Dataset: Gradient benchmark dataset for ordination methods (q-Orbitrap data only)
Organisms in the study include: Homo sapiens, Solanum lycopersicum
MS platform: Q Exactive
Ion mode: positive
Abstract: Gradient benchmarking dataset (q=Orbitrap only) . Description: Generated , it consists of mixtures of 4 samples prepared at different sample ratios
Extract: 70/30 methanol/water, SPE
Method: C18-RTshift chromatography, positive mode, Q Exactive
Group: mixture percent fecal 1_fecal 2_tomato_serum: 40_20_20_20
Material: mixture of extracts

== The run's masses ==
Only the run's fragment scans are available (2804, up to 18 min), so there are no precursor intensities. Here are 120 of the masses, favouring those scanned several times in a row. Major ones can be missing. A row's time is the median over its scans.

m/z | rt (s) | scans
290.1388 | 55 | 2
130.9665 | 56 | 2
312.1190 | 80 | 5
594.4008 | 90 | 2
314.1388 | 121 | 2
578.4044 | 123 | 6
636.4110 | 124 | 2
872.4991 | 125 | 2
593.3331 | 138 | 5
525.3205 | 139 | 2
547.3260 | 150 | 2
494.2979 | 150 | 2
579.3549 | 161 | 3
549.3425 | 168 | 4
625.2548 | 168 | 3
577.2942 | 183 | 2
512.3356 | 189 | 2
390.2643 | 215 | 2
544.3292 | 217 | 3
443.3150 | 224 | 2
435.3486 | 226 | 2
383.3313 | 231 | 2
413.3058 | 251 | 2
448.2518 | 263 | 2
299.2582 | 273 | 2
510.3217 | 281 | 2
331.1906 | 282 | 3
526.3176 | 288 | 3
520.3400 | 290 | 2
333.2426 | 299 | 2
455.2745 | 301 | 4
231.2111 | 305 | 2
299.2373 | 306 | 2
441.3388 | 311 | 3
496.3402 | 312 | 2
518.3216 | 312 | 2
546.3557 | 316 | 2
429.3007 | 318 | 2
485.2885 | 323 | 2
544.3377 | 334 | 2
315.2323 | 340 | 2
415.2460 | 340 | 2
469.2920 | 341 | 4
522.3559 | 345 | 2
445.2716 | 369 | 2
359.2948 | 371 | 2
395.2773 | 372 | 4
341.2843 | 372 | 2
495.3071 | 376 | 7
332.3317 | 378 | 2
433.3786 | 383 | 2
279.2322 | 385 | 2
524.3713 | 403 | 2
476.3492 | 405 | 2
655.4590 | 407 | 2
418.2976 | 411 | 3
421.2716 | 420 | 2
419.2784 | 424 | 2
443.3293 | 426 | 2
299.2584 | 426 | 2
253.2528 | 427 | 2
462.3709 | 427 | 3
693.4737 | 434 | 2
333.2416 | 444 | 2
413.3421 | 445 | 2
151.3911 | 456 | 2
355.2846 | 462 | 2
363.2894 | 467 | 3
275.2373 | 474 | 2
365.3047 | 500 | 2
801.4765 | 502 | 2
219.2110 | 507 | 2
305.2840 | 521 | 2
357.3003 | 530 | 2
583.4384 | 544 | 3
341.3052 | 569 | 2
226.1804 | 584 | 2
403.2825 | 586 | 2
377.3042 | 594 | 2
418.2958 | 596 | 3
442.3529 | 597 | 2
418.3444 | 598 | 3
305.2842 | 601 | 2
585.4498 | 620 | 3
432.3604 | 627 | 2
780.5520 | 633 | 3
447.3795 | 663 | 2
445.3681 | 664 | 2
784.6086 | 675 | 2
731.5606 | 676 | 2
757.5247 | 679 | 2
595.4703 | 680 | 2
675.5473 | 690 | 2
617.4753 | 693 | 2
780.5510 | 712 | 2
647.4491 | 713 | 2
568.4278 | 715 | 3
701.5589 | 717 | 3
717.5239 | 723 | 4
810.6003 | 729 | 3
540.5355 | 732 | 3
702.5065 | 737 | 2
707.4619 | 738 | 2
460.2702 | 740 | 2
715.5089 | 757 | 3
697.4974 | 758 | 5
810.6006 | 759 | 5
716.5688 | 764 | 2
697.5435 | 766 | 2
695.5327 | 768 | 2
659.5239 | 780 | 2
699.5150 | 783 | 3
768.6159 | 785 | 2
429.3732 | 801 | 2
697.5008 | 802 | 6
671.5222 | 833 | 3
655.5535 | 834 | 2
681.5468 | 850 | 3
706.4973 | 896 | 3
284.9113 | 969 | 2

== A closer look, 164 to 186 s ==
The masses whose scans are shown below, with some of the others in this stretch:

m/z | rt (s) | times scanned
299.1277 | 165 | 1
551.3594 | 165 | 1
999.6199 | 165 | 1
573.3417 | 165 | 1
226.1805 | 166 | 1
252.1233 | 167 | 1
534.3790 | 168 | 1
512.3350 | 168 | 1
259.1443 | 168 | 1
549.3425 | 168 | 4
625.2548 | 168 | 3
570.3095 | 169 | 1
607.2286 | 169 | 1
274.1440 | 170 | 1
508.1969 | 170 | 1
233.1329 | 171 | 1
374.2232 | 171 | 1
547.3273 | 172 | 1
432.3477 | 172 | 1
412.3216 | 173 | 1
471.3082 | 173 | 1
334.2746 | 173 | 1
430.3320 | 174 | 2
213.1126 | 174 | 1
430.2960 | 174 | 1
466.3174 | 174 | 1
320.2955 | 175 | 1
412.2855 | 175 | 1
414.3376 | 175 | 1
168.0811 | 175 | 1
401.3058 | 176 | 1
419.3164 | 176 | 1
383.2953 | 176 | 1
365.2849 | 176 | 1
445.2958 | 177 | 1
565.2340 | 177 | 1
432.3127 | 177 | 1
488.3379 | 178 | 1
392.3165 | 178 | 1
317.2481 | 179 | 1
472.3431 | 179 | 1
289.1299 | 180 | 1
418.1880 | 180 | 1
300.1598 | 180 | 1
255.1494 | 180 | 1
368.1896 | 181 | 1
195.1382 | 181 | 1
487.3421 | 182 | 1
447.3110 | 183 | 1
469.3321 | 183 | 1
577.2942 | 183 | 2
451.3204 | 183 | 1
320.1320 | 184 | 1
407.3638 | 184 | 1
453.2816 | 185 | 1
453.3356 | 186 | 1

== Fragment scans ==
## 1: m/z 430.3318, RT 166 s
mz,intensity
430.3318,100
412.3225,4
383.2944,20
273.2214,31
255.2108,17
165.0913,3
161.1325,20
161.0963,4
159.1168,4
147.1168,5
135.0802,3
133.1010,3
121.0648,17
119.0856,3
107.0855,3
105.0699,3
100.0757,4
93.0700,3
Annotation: Ion formula probably C27H44NO3+.
Peak assignments: m/z 93.0700 C7H9+; m/z 100.0757 C5H10NO+; m/z 105.0699 C8H9+; m/z 107.0855 C8H11+; m/z 119.0856 C9H11+; m/z 121.0648 C8H9O+; m/z 135.0802 C9H11O+; m/z 147.1168 C11H15+; m/z 159.1168 C12H15+; m/z 161.0963 C11H13O+; m/z 161.1325 C12H17+; m/z 165.0913 C10H13O2+; m/z 255.2108 C19H27+; m/z 273.2214 C19H29O+; m/z 383.2944 C26H39O2+ (loss of CH5NO); m/z 412.3225 C27H42NO2+ (loss of H2O); m/z 430.3318 precursor

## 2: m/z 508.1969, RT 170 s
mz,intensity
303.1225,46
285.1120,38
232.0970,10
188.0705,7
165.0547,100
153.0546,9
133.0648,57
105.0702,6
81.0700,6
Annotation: The ion is best explained as C28H30NO8+.
Peak assignments: m/z 81.0700 C6H9+; m/z 105.0702 C8H9+; m/z 133.0648 C9H9O+; m/z 153.0546 C8H9O3+; m/z 165.0547 C9H9O3+; m/z 188.0705 C11H10NO2+; m/z 232.0970 C13H14NO3+; m/z 285.1120 C17H17O4+; m/z 303.1225 C17H19O5+

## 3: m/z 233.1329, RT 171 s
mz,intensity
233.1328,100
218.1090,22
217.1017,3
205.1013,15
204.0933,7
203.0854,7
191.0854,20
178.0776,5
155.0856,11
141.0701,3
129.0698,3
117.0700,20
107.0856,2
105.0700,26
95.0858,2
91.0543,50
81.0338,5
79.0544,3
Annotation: The ion is C18H17+.
Peak assignments: m/z 79.0544 C6H7+; m/z 91.0543 C7H7+; m/z 95.0858 C7H11+; m/z 105.0700 C8H9+; m/z 107.0856 C8H11+; m/z 117.0700 C9H9+; m/z 129.0698 C10H9+; m/z 141.0701 C11H9+ (loss of C7H8); m/z 155.0856 C12H11+ (loss of C6H6); m/z 191.0854 C15H11+ (loss of C3H6); m/z 203.0854 C16H11+ (loss of C2H6); m/z 204.0933 C16H12+•; m/z 205.1013 C16H13+ (loss of C2H4); m/z 217.1017 C17H13+ (loss of CH4); m/z 218.1090 C17H14+•; m/z 233.1328 precursor

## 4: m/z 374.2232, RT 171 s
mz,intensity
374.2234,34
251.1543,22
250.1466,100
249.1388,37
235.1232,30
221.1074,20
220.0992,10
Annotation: Formula C24H27N3O ([M+H]+), rings plus double bonds: 13. No structure assigned.
Peak assignments: m/z 220.0992 C15H12N2+•; m/z 221.1074 C15H13N2+; m/z 235.1232 C16H15N2+; m/z 249.1388 C17H17N2+; m/z 250.1466 C17H18N2+•; m/z 251.1543 C17H19N2+; m/z 374.2234 precursor

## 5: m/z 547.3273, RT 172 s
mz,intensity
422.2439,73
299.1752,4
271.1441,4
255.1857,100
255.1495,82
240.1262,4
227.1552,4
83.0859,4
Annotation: Ion formula probably C32H43N4O4+. This scan alone may not settle the call.
Peak assignments: m/z 83.0859 C6H11+; m/z 227.1552 C15H19N2+; m/z 255.1495 C16H19N2O+; m/z 255.1857 C17H23N2+; m/z 271.1441 C16H19N2O2+; m/z 299.1752 C18H23N2O2+; m/z 422.2439 C25H32N3O3+

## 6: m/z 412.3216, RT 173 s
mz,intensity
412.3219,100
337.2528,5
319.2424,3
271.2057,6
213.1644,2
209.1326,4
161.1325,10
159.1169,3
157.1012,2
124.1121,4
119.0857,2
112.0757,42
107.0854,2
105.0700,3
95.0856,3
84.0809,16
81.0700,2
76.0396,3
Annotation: The ion is C27H42NO2+. Likely class: Steroids and steroid derivatives.
Peak assignments: m/z 76.0396 C2H6NO2+; m/z 81.0700 C6H9+; m/z 84.0809 C5H10N+; m/z 95.0856 C7H11+; m/z 105.0700 C8H9+; m/z 107.0854 C8H11+; m/z 112.0757 C6H10NO+; m/z 119.0857 C9H11+; m/z 124.1121 C8H14N+; m/z 157.1012 C12H13+; m/z 159.1169 C12H15+; m/z 161.1325 C12H17+; m/z 209.1326 C16H17+; m/z 213.1644 C16H21+; m/z 271.2057 C19H27O+; m/z 319.2424 C24H31+; m/z 337.2528 C24H33O+ (loss of C3H9NO); m/z 412.3219 precursor

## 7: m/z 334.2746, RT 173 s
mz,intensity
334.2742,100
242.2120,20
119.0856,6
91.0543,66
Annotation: C21H36NO2+; most likely C21H36NO2 as [M]+. No structure assigned.
Peak assignments: m/z 91.0543 C7H7+; m/z 119.0856 C9H11+; m/z 242.2120 C14H28NO2+ (loss of C7H8); m/z 334.2742 precursor
Candidates for C21H36NO2 [M]+, with the chance of each: C[N+](C)(CCCCCCCCCCCC(=O)O)Cc1ccccc1 (in silico) (12%); CCc1ccc(C[N+](C)(C)CCCCCCCCCC(=O)O)cc1 (in silico) (4%); none of these (84%)

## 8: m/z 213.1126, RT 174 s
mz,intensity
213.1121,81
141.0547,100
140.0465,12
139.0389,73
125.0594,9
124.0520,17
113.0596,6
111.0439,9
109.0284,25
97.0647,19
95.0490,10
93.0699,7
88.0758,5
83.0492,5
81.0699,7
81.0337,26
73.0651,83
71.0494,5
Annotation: The ion is C11H17O4+.
Peak assignments: m/z 71.0494 C4H7O+; m/z 73.0651 C4H9O+; m/z 81.0337 C5H5O+; m/z 81.0699 C6H9+; m/z 83.0492 C5H7O+; m/z 93.0699 C7H9+; m/z 95.0490 C6H7O+; m/z 97.0647 C6H9O+; m/z 109.0284 C6H5O2+; m/z 111.0439 C6H7O2+; m/z 113.0596 C6H9O2+; m/z 124.0520 C7H8O2+•; m/z 125.0594 C7H9O2+ (loss of C4H8O2); m/z 139.0389 C7H7O3+ (loss of C4H10O); m/z 140.0465 C7H8O3+•; m/z 141.0547 C7H9O3+ (loss of C4H8O); m/z 213.1121 precursor

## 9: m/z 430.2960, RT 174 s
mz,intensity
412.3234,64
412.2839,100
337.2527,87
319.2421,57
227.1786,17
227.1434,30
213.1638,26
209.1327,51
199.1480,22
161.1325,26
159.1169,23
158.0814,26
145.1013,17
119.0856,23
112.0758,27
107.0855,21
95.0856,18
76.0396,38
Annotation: The ion is C26H40NO4+. Likely class: Steroids and steroid derivatives.
Peak assignments: m/z 76.0396 C2H6NO2+; m/z 95.0856 C7H11+; m/z 107.0855 C8H11+; m/z 112.0758 C6H10NO+; m/z 119.0856 C9H11+; m/z 145.1013 C11H13+; m/z 158.0814 C7H12NO3+; m/z 159.1169 C12H15+; m/z 161.1325 C12H17+; m/z 199.1480 C15H19+; m/z 209.1327 C16H17+; m/z 213.1638 C16H21+; m/z 227.1434 C16H19O+; m/z 227.1786 C17H23+; m/z 319.2421 C24H31+; m/z 337.2527 C24H33O+ (loss of C2H7NO3); m/z 412.2839 C26H38NO3+ (loss of H2O)

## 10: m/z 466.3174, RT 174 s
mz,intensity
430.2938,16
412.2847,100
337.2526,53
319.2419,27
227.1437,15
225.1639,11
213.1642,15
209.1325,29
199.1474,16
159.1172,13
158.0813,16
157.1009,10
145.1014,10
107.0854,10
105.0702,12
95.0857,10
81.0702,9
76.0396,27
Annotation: Neutral formula C26H43NO6 ([M+H]+); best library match glycocholic acid, SMILES CC(CCC(=O)NCC(=O)O)C1CCC2C3C(O)CC4CC(O)CCC4(C)C3CC(O)C12C. (Lipids and lipid-like molecules > Steroids and steroid derivatives).
Peak assignments: m/z 76.0396 C2H6NO2+; m/z 81.0702 C6H9+; m/z 95.0857 C7H11+; m/z 105.0702 C8H9+; m/z 107.0854 C8H11+; m/z 145.1014 C11H13+; m/z 157.1009 C12H13+; m/z 158.0813 C7H12NO3+; m/z 159.1172 C12H15+; m/z 199.1474 C15H19+; m/z 209.1325 C16H17+; m/z 213.1642 C16H21+; m/z 225.1639 C17H21+; m/z 227.1437 C16H19O+; m/z 319.2419 C24H31+; m/z 337.2526 C24H33O+; m/z 412.2847 C26H38NO3+ (loss of 3 H2O)

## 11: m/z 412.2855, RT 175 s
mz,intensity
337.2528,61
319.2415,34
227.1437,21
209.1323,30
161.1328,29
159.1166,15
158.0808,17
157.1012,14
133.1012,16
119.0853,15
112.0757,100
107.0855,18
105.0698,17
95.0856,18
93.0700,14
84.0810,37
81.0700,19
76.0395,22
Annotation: The ion is C26H38NO3+. Likely class: Steroids and steroid derivatives.
Peak assignments: m/z 76.0395 C2H6NO2+; m/z 81.0700 C6H9+; m/z 84.0810 C5H10N+; m/z 93.0700 C7H9+; m/z 95.0856 C7H11+; m/z 105.0698 C8H9+; m/z 107.0855 C8H11+; m/z 112.0757 C6H10NO+; m/z 119.0853 C9H11+; m/z 157.1012 C12H13+; m/z 158.0808 C7H12NO3+; m/z 159.1166 C12H15+; m/z 161.1328 C12H17+; m/z 209.1323 C16H17+; m/z 227.1437 C16H19O+; m/z 319.2415 C24H31+ (loss of C2H7NO3); m/z 337.2528 C24H33O+ (loss of C2H5NO2)

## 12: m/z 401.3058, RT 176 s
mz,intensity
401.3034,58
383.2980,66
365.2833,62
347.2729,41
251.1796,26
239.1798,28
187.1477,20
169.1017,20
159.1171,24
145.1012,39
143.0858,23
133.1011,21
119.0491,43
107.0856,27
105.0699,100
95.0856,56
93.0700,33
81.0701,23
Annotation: The ion is C26H41O3+. Likely class: Steroids and steroid derivatives.
Peak assignments: m/z 81.0701 C6H9+; m/z 93.0700 C7H9+; m/z 95.0856 C7H11+; m/z 105.0699 C8H9+; m/z 107.0856 C8H11+; m/z 119.0491 C8H7O+; m/z 143.0858 C11H11+; m/z 145.1012 C11H13+; m/z 159.1171 C12H15+; m/z 169.1017 C13H13+; m/z 187.1477 C14H19+; m/z 239.1798 C18H23+; m/z 347.2729 C26H35+ (loss of 3 H2O); m/z 365.2833 C26H37O+ (loss of 2 H2O); m/z 401.3034 precursor

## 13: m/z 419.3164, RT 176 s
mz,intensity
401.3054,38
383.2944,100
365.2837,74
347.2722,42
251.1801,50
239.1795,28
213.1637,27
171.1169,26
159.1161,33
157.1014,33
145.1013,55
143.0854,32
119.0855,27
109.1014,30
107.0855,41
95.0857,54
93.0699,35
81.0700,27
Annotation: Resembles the [M+H]+ spectrum of 3a,7k-chenodeoxy-cholic-acid (CC(CCC(=O)O)C1CCC2C3C(=O)CC4CC(O)CCC4(C)C3CCC12C, m/z 391.2843); the precursor differs by +C2H4. Formula C26H42O4, [M+H]+. The scaffold is a hypothesis.
Peak assignments: m/z 81.0700 C6H9+; m/z 93.0699 C7H9+; m/z 95.0857 C7H11+; m/z 107.0855 C8H11+; m/z 109.1014 C8H13+; m/z 119.0855 C9H11+; m/z 143.0854 C11H11+; m/z 145.1013 C11H13+; m/z 157.1014 C12H13+; m/z 159.1161 C12H15+; m/z 171.1169 C13H15+; m/z 213.1637 C16H21+; m/z 365.2837 C26H37O+ (loss of 3 H2O); m/z 383.2944 C26H39O2+ (loss of 2 H2O); m/z 401.3054 C26H41O3+ (loss of H2O)

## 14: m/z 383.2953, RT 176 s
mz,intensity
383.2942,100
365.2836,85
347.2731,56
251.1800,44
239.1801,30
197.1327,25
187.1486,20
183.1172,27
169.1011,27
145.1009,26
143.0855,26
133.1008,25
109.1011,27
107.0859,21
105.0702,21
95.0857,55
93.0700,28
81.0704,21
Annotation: Appears at about the same time as scan 13, and the two masses fit one molecule, C26H42O4, as [M+H]+ there and [M+H-2H2O]+ here. So this ion is probably C26H39O2+.
Peak assignments: m/z 81.0704 C6H9+; m/z 93.0700 C7H9+; m/z 95.0857 C7H11+; m/z 105.0702 C8H9+; m/z 107.0859 C8H11+; m/z 109.1011 C8H13+; m/z 143.0855 C11H11+; m/z 145.1009 C11H13+; m/z 169.1011 C13H13+; m/z 183.1172 C14H15+; m/z 187.1486 C14H19+; m/z 197.1327 C15H17+; m/z 239.1801 C18H23+; m/z 251.1800 C19H23+; m/z 347.2731 C26H35+ (loss of 2 H2O); m/z 365.2836 C26H37O+ (loss of H2O); m/z 383.2942 precursor

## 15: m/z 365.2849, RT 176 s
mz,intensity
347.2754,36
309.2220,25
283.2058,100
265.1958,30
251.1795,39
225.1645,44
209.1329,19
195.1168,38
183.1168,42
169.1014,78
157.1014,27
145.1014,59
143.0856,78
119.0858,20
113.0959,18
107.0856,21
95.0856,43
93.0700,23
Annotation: The ion is C26H37O+.
Peak assignments: m/z 93.0700 C7H9+; m/z 95.0856 C7H11+; m/z 107.0856 C8H11+; m/z 113.0959 C7H13O+; m/z 119.0858 C9H11+; m/z 143.0856 C11H11+; m/z 145.1014 C11H13+; m/z 157.1014 C12H13+; m/z 169.1014 C13H13+; m/z 183.1168 C14H15+; m/z 195.1168 C15H15+; m/z 209.1329 C16H17+; m/z 225.1645 C17H21+; m/z 251.1795 C19H23+; m/z 265.1958 C20H25+; m/z 283.2058 C20H27O+ (loss of C6H10); m/z 309.2220 C22H29O+ (loss of C4H8)

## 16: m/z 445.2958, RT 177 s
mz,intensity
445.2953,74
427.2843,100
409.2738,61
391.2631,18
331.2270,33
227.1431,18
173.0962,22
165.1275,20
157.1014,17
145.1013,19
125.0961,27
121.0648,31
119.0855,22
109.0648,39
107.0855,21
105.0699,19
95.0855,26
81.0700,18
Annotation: C27H41O5+; most likely C27H40O5 as [M+H]+. No structure assigned.
Peak assignments: m/z 81.0700 C6H9+; m/z 95.0855 C7H11+; m/z 105.0699 C8H9+; m/z 107.0855 C8H11+; m/z 109.0648 C7H9O+; m/z 119.0855 C9H11+; m/z 121.0648 C8H9O+; m/z 125.0961 C8H13O+; m/z 145.1013 C11H13+; m/z 157.1014 C12H13+; m/z 165.1275 C11H17O+; m/z 173.0962 C12H13O+; m/z 227.1431 C16H19O+; m/z 331.2270 C21H31O3+; m/z 391.2631 C27H35O2+ (loss of 3 H2O); m/z 409.2738 C27H37O3+ (loss of 2 H2O); m/z 427.2843 C27H39O4+ (loss of H2O); m/z 445.2953 precursor
Candidates for C27H40O5 [M+H]+, with the chance of each: CC1CCC2(OC1)OC1CC3C4CCC5=CC(O)C(O)CC5(C)C4CC(=O)C3(C)C1C2C (19%); CC1CCC2(OC1)OC1CC3C4CCC5CC(O)(O)CCC5(C)C4=CC(=O)C3(C)C1C2C (5%); none of these (76%)

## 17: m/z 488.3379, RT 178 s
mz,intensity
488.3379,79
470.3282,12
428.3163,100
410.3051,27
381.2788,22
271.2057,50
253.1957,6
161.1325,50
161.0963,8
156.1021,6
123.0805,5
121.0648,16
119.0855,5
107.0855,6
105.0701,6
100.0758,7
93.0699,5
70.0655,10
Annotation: The ion is C29H46NO5+. Likely class: Steroids and steroid derivatives.
Peak assignments: m/z 70.0655 C4H8N+; m/z 93.0699 C7H9+; m/z 100.0758 C5H10NO+; m/z 105.0701 C8H9+; m/z 107.0855 C8H11+; m/z 119.0855 C9H11+; m/z 121.0648 C8H9O+; m/z 123.0805 C8H11O+; m/z 156.1021 C8H14NO2+; m/z 161.0963 C11H13O+; m/z 161.1325 C12H17+; m/z 253.1957 C19H25+; m/z 271.2057 C19H27O+; m/z 381.2788 C26H37O2+; m/z 410.3051 C27H40NO2+ (loss of C2H6O3); m/z 428.3163 C27H42NO3+ (loss of C2H4O2); m/z 470.3282 C29H44NO4+ (loss of H2O); m/z 488.3379 precursor

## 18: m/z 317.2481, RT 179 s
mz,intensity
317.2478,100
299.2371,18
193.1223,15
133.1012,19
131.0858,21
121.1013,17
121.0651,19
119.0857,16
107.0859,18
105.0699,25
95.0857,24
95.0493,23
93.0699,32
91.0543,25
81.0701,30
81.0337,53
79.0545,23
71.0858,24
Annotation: The ion is C21H33O2+.
Peak assignments: m/z 71.0858 C5H11+; m/z 79.0545 C6H7+; m/z 81.0337 C5H5O+; m/z 81.0701 C6H9+; m/z 91.0543 C7H7+; m/z 93.0699 C7H9+; m/z 95.0493 C6H7O+; m/z 95.0857 C7H11+; m/z 105.0699 C8H9+; m/z 107.0859 C8H11+; m/z 119.0857 C9H11+; m/z 121.0651 C8H9O+; m/z 131.0858 C10H11+; m/z 193.1223 C12H17O2+; m/z 299.2371 C21H31O+ (loss of H2O); m/z 317.2478 precursor
Candidates for C21H32O2 [M+H]+, with the chance of each: CCCCCC(=O)C=CC=CCCCCCCCc1ccco1 (in silico) (11%); none of these (89%)

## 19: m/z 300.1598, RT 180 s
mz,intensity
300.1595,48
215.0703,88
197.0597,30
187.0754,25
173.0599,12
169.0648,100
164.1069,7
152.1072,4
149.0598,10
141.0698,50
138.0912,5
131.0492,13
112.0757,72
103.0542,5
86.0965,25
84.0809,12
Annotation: [M+H]+ of C18H21NO3; best candidate, uncertain: O=C(C=CC=CC=Cc1ccc(O)c(O)c1)N1CCCCC1.
Peak assignments: m/z 84.0809 C5H10N+; m/z 86.0965 C5H12N+; m/z 103.0542 C8H7+; m/z 112.0757 C6H10NO+; m/z 131.0492 C9H7O+; m/z 138.0912 C8H12NO+; m/z 141.0698 C11H9+; m/z 149.0598 C9H9O2+; m/z 152.1072 C9H14NO+; m/z 164.1069 C10H14NO+; m/z 169.0648 C12H9O+; m/z 173.0599 C11H9O2+; m/z 187.0754 C12H11O2+; m/z 197.0597 C13H9O2+; m/z 215.0703 C13H11O3+ (loss of C5H11N); m/z 300.1595 precursor
Candidates for C18H21NO3 [M+H]+, with the chance of each: O=C(C=CC=CC=Cc1ccc(O)c(O)c1)N1CCCCC1 (55%); none of these (45%)

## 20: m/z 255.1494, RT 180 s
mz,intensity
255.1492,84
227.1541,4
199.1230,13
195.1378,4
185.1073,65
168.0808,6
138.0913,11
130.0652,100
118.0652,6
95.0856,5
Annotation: The ion is C16H19N2O+. Likely class: Indoles and derivatives.
Peak assignments: m/z 95.0856 C7H11+; m/z 118.0652 C8H8N+; m/z 130.0652 C9H8N+; m/z 138.0913 C8H12NO+; m/z 168.0808 C12H10N+ (loss of C4H9NO); m/z 185.1073 C12H13N2+ (loss of C4H6O); m/z 199.1230 C13H15N2+ (loss of C3H4O); m/z 227.1541 C15H19N2+ (loss of CO); m/z 255.1492 precursor

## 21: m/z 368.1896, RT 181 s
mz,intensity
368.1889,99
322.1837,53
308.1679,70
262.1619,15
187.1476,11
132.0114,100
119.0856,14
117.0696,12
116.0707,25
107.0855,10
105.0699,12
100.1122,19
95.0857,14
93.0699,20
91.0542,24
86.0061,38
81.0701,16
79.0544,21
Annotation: C19H30NO4S+; most likely C19H29NO4S as [M+H]+. No structure assigned.
Peak assignments: m/z 79.0544 C6H7+; m/z 81.0701 C6H9+; m/z 86.0061 C3H4NS+; m/z 91.0542 C7H7+; m/z 93.0699 C7H9+; m/z 95.0857 C7H11+; m/z 100.1122 C6H14N+; m/z 105.0699 C8H9+; m/z 107.0855 C8H11+; m/z 116.0707 C5H10NO2+; m/z 117.0696 C9H9+; m/z 119.0856 C9H11+; m/z 132.0114 C4H6NO2S+; m/z 187.1476 C14H19+; m/z 262.1619 C16H24NS+; m/z 308.1679 C17H26NO2S+ (loss of C2H4O2); m/z 322.1837 C18H28NO2S+ (loss of CH2O2); m/z 368.1889 precursor

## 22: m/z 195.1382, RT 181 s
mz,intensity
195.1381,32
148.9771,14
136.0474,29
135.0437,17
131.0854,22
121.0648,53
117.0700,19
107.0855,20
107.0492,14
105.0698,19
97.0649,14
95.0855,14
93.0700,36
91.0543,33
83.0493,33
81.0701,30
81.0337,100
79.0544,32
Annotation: The ion is C12H19O2+.
Peak assignments: m/z 79.0544 C6H7+; m/z 81.0337 C5H5O+; m/z 81.0701 C6H9+; m/z 83.0493 C5H7O+; m/z 91.0543 C7H7+; m/z 93.0700 C7H9+; m/z 95.0855 C7H11+; m/z 97.0649 C6H9O+ (loss of C6H10O); m/z 105.0698 C8H9+ (loss of C4H10O2); m/z 107.0492 C7H7O+ (loss of C5H12O); m/z 107.0855 C8H11+ (loss of C4H8O2); m/z 117.0700 C9H9+; m/z 121.0648 C8H9O+ (loss of C4H10O); m/z 131.0854 C10H11+; m/z 195.1381 precursor

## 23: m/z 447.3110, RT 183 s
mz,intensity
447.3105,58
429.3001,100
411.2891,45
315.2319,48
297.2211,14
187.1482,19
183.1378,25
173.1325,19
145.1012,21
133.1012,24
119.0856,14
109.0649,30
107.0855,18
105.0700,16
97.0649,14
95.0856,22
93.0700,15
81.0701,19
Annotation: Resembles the [M+H]+ spectrum of Hecogenin (CC1CCC2(OC1)OC1CC3C4CCC5CC(O)CCC5(C)C4CC(=O)C3(C)C1C2C, m/z 431.3156); the precursor differs by +O. So [M+H]+ of C27H42O5. Suggests an extra oxygen (hydroxylated or oxidized form). Treat the relationship as a lead only.
Peak assignments: m/z 81.0701 C6H9+; m/z 93.0700 C7H9+; m/z 95.0856 C7H11+; m/z 97.0649 C6H9O+; m/z 105.0700 C8H9+; m/z 107.0855 C8H11+; m/z 109.0649 C7H9O+; m/z 119.0856 C9H11+; m/z 145.1012 C11H13+; m/z 173.1325 C13H17+; m/z 187.1482 C14H19+; m/z 297.2211 C21H29O+; m/z 315.2319 C21H31O2+; m/z 411.2891 C27H39O3+ (loss of 2 H2O); m/z 429.3001 C27H41O4+ (loss of H2O); m/z 447.3105 precursor

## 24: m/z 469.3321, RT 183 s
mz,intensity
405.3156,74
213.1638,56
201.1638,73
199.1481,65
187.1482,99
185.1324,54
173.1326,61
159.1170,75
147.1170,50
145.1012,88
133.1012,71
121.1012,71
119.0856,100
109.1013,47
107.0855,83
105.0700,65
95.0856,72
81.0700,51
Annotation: C30H45O4+; most likely C30H44O4 as [M+H]+. No structure assigned. Likely class: Prenol lipids.
Peak assignments: m/z 81.0700 C6H9+; m/z 95.0856 C7H11+; m/z 105.0700 C8H9+; m/z 107.0855 C8H11+; m/z 109.1013 C8H13+; m/z 119.0856 C9H11+; m/z 145.1012 C11H13+; m/z 147.1170 C11H15+; m/z 159.1170 C12H15+; m/z 173.1326 C13H17+; m/z 185.1324 C14H17+; m/z 187.1482 C14H19+; m/z 199.1481 C15H19+; m/z 201.1638 C15H21+; m/z 213.1638 C16H21+; m/z 405.3156 C29H41O+ (loss of CH2O2 + H2O)

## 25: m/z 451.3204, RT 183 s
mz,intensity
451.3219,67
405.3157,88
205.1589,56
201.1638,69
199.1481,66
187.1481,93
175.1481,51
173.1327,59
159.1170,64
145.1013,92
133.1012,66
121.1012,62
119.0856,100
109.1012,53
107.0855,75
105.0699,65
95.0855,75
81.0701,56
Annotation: Elutes with scan 24, and together they fit one molecule, C30H44O4, as [M+H]+ there and [M+H-H2O]+ here. That would make the ion C30H43O3+.
Peak assignments: m/z 81.0701 C6H9+; m/z 95.0855 C7H11+; m/z 105.0699 C8H9+; m/z 107.0855 C8H11+; m/z 109.1012 C8H13+; m/z 119.0856 C9H11+; m/z 145.1013 C11H13+; m/z 159.1170 C12H15+; m/z 173.1327 C13H17+; m/z 175.1481 C13H19+; m/z 187.1481 C14H19+; m/z 199.1481 C15H19+; m/z 201.1638 C15H21+; m/z 205.1589 C14H21O+; m/z 405.3157 C29H41O+ (loss of CH2O2); m/z 451.3219 precursor

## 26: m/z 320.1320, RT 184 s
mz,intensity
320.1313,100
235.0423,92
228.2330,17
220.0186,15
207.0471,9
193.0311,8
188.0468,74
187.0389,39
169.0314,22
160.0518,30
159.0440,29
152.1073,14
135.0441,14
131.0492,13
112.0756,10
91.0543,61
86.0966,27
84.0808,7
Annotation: C17H22NO3S+; most likely C17H21NO3S as [M+H]+. No structure assigned.
Peak assignments: m/z 84.0808 C5H10N+; m/z 86.0966 C5H12N+; m/z 91.0543 C7H7+; m/z 112.0756 C6H10NO+; m/z 131.0492 C9H7O+; m/z 135.0441 C8H7O2+; m/z 152.1073 C9H14NO+; m/z 159.0440 C10H7O2+; m/z 160.0518 C10H8O2+•; m/z 169.0314 C8H9O2S+; m/z 187.0389 C11H7O3+; m/z 188.0468 C11H8O3+•; m/z 193.0311 C10H9O2S+; m/z 207.0471 C11H11O2S+; m/z 220.0186 C11H8O3S+•; m/z 235.0423 C12H11O3S+ (loss of C5H11N); m/z 320.1313 precursor

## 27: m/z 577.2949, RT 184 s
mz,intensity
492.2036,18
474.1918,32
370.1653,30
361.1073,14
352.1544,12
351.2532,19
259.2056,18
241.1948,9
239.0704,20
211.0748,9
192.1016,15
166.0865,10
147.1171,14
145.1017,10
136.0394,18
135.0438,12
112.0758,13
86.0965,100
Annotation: Low-mass fragments fit 166.0865 C9H12NO2+, 147.1171 C11H15+, 145.1017 C11H13+, 112.0758 C6H10NO+, 86.0965 C5H12N+. Commonly read as 86.0965 (leucine or isoleucine immonium), though other structures fit.

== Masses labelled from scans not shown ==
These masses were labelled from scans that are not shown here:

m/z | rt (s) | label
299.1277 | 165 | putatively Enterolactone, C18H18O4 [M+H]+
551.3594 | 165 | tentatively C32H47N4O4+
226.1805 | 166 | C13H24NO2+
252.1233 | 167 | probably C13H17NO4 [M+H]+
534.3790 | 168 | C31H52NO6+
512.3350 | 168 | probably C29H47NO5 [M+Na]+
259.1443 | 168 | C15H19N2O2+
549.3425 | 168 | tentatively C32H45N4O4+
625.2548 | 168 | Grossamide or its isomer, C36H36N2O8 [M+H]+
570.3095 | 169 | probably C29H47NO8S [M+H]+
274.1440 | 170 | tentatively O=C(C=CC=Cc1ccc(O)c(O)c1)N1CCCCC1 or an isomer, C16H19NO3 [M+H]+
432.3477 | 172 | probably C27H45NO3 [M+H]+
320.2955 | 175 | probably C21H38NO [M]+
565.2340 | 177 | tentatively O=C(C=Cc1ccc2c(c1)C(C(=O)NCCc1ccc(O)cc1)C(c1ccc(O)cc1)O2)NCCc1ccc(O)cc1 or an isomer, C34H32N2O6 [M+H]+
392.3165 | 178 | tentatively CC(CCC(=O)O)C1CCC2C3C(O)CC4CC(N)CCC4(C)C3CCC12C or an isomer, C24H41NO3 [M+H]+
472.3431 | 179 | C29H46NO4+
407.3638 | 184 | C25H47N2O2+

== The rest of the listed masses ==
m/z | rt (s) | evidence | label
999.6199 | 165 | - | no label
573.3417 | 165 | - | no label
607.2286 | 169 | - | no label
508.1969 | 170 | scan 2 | C28H30NO8+
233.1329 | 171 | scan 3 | C18H17+
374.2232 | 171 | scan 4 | probably C24H27N3O [M+H]+
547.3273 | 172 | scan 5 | tentatively C32H43N4O4+
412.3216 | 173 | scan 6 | C27H42NO2+
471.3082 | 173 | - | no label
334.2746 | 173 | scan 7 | probably C21H36NO2 [M]+
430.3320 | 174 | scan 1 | tentatively C27H44NO3+
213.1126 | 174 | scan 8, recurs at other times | C11H17O4+ (perhaps background, or a peak's tail)
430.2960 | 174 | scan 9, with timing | probably [M+H-2H2O]+ of the molecule that gives 466.3174 (putatively glycocholic acid)
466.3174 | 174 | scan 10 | putatively glycocholic acid, C26H43NO6 [M+H]+
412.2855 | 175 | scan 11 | C26H38NO3+
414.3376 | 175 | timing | probably [M+H-H2O]+ of the molecule that gives 432.3477 (C27H45NO3)
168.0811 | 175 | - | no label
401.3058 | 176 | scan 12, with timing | probably [M+H-H2O]+ of the molecule that gives 419.3164 (C26H42O4)
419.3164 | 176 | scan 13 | probably C26H42O4 [M+H]+
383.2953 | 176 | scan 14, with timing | probably [M+H-2H2O]+ of the molecule that gives 419.3164 (C26H42O4)
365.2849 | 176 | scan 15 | C26H37O+
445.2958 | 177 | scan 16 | probably C27H40O5 [M+H]+
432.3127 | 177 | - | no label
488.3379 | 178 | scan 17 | C29H46NO5+
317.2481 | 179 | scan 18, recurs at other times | C21H33O2+ (perhaps background, or a peak's tail)
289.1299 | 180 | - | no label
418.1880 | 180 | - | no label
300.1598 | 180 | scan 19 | tentatively O=C(C=CC=CC=Cc1ccc(O)c(O)c1)N1CCCCC1, C18H21NO3 [M+H]+
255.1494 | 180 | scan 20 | C16H19N2O+
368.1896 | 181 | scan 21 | probably C19H29NO4S [M+H]+
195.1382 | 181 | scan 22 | C12H19O2+
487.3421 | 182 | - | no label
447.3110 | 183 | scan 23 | probably C27H42O5 [M+H]+
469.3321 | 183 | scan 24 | probably C30H44O4 [M+H]+
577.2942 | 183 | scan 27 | no label
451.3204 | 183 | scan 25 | C30H43O3+
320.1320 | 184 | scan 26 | probably C17H21NO3S [M+H]+
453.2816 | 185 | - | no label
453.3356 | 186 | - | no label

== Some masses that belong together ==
- At 172 s, 2 masses probably come from one molecule, C27H45NO3: 432.3477 [M+H]+ and 414.3376 [M+H-H2O]+.
- At 174 s, 2 masses probably come from one molecule, putatively glycocholic acid (C26H43NO6): 466.3174 [M+H]+ and 430.2960 [M+H-2H2O]+.
- At 176 s, 3 masses probably come from one molecule, C26H42O4: 419.3164 [M+H]+, 401.3058 [M+H-H2O]+ and 383.2953 [M+H-2H2O]+.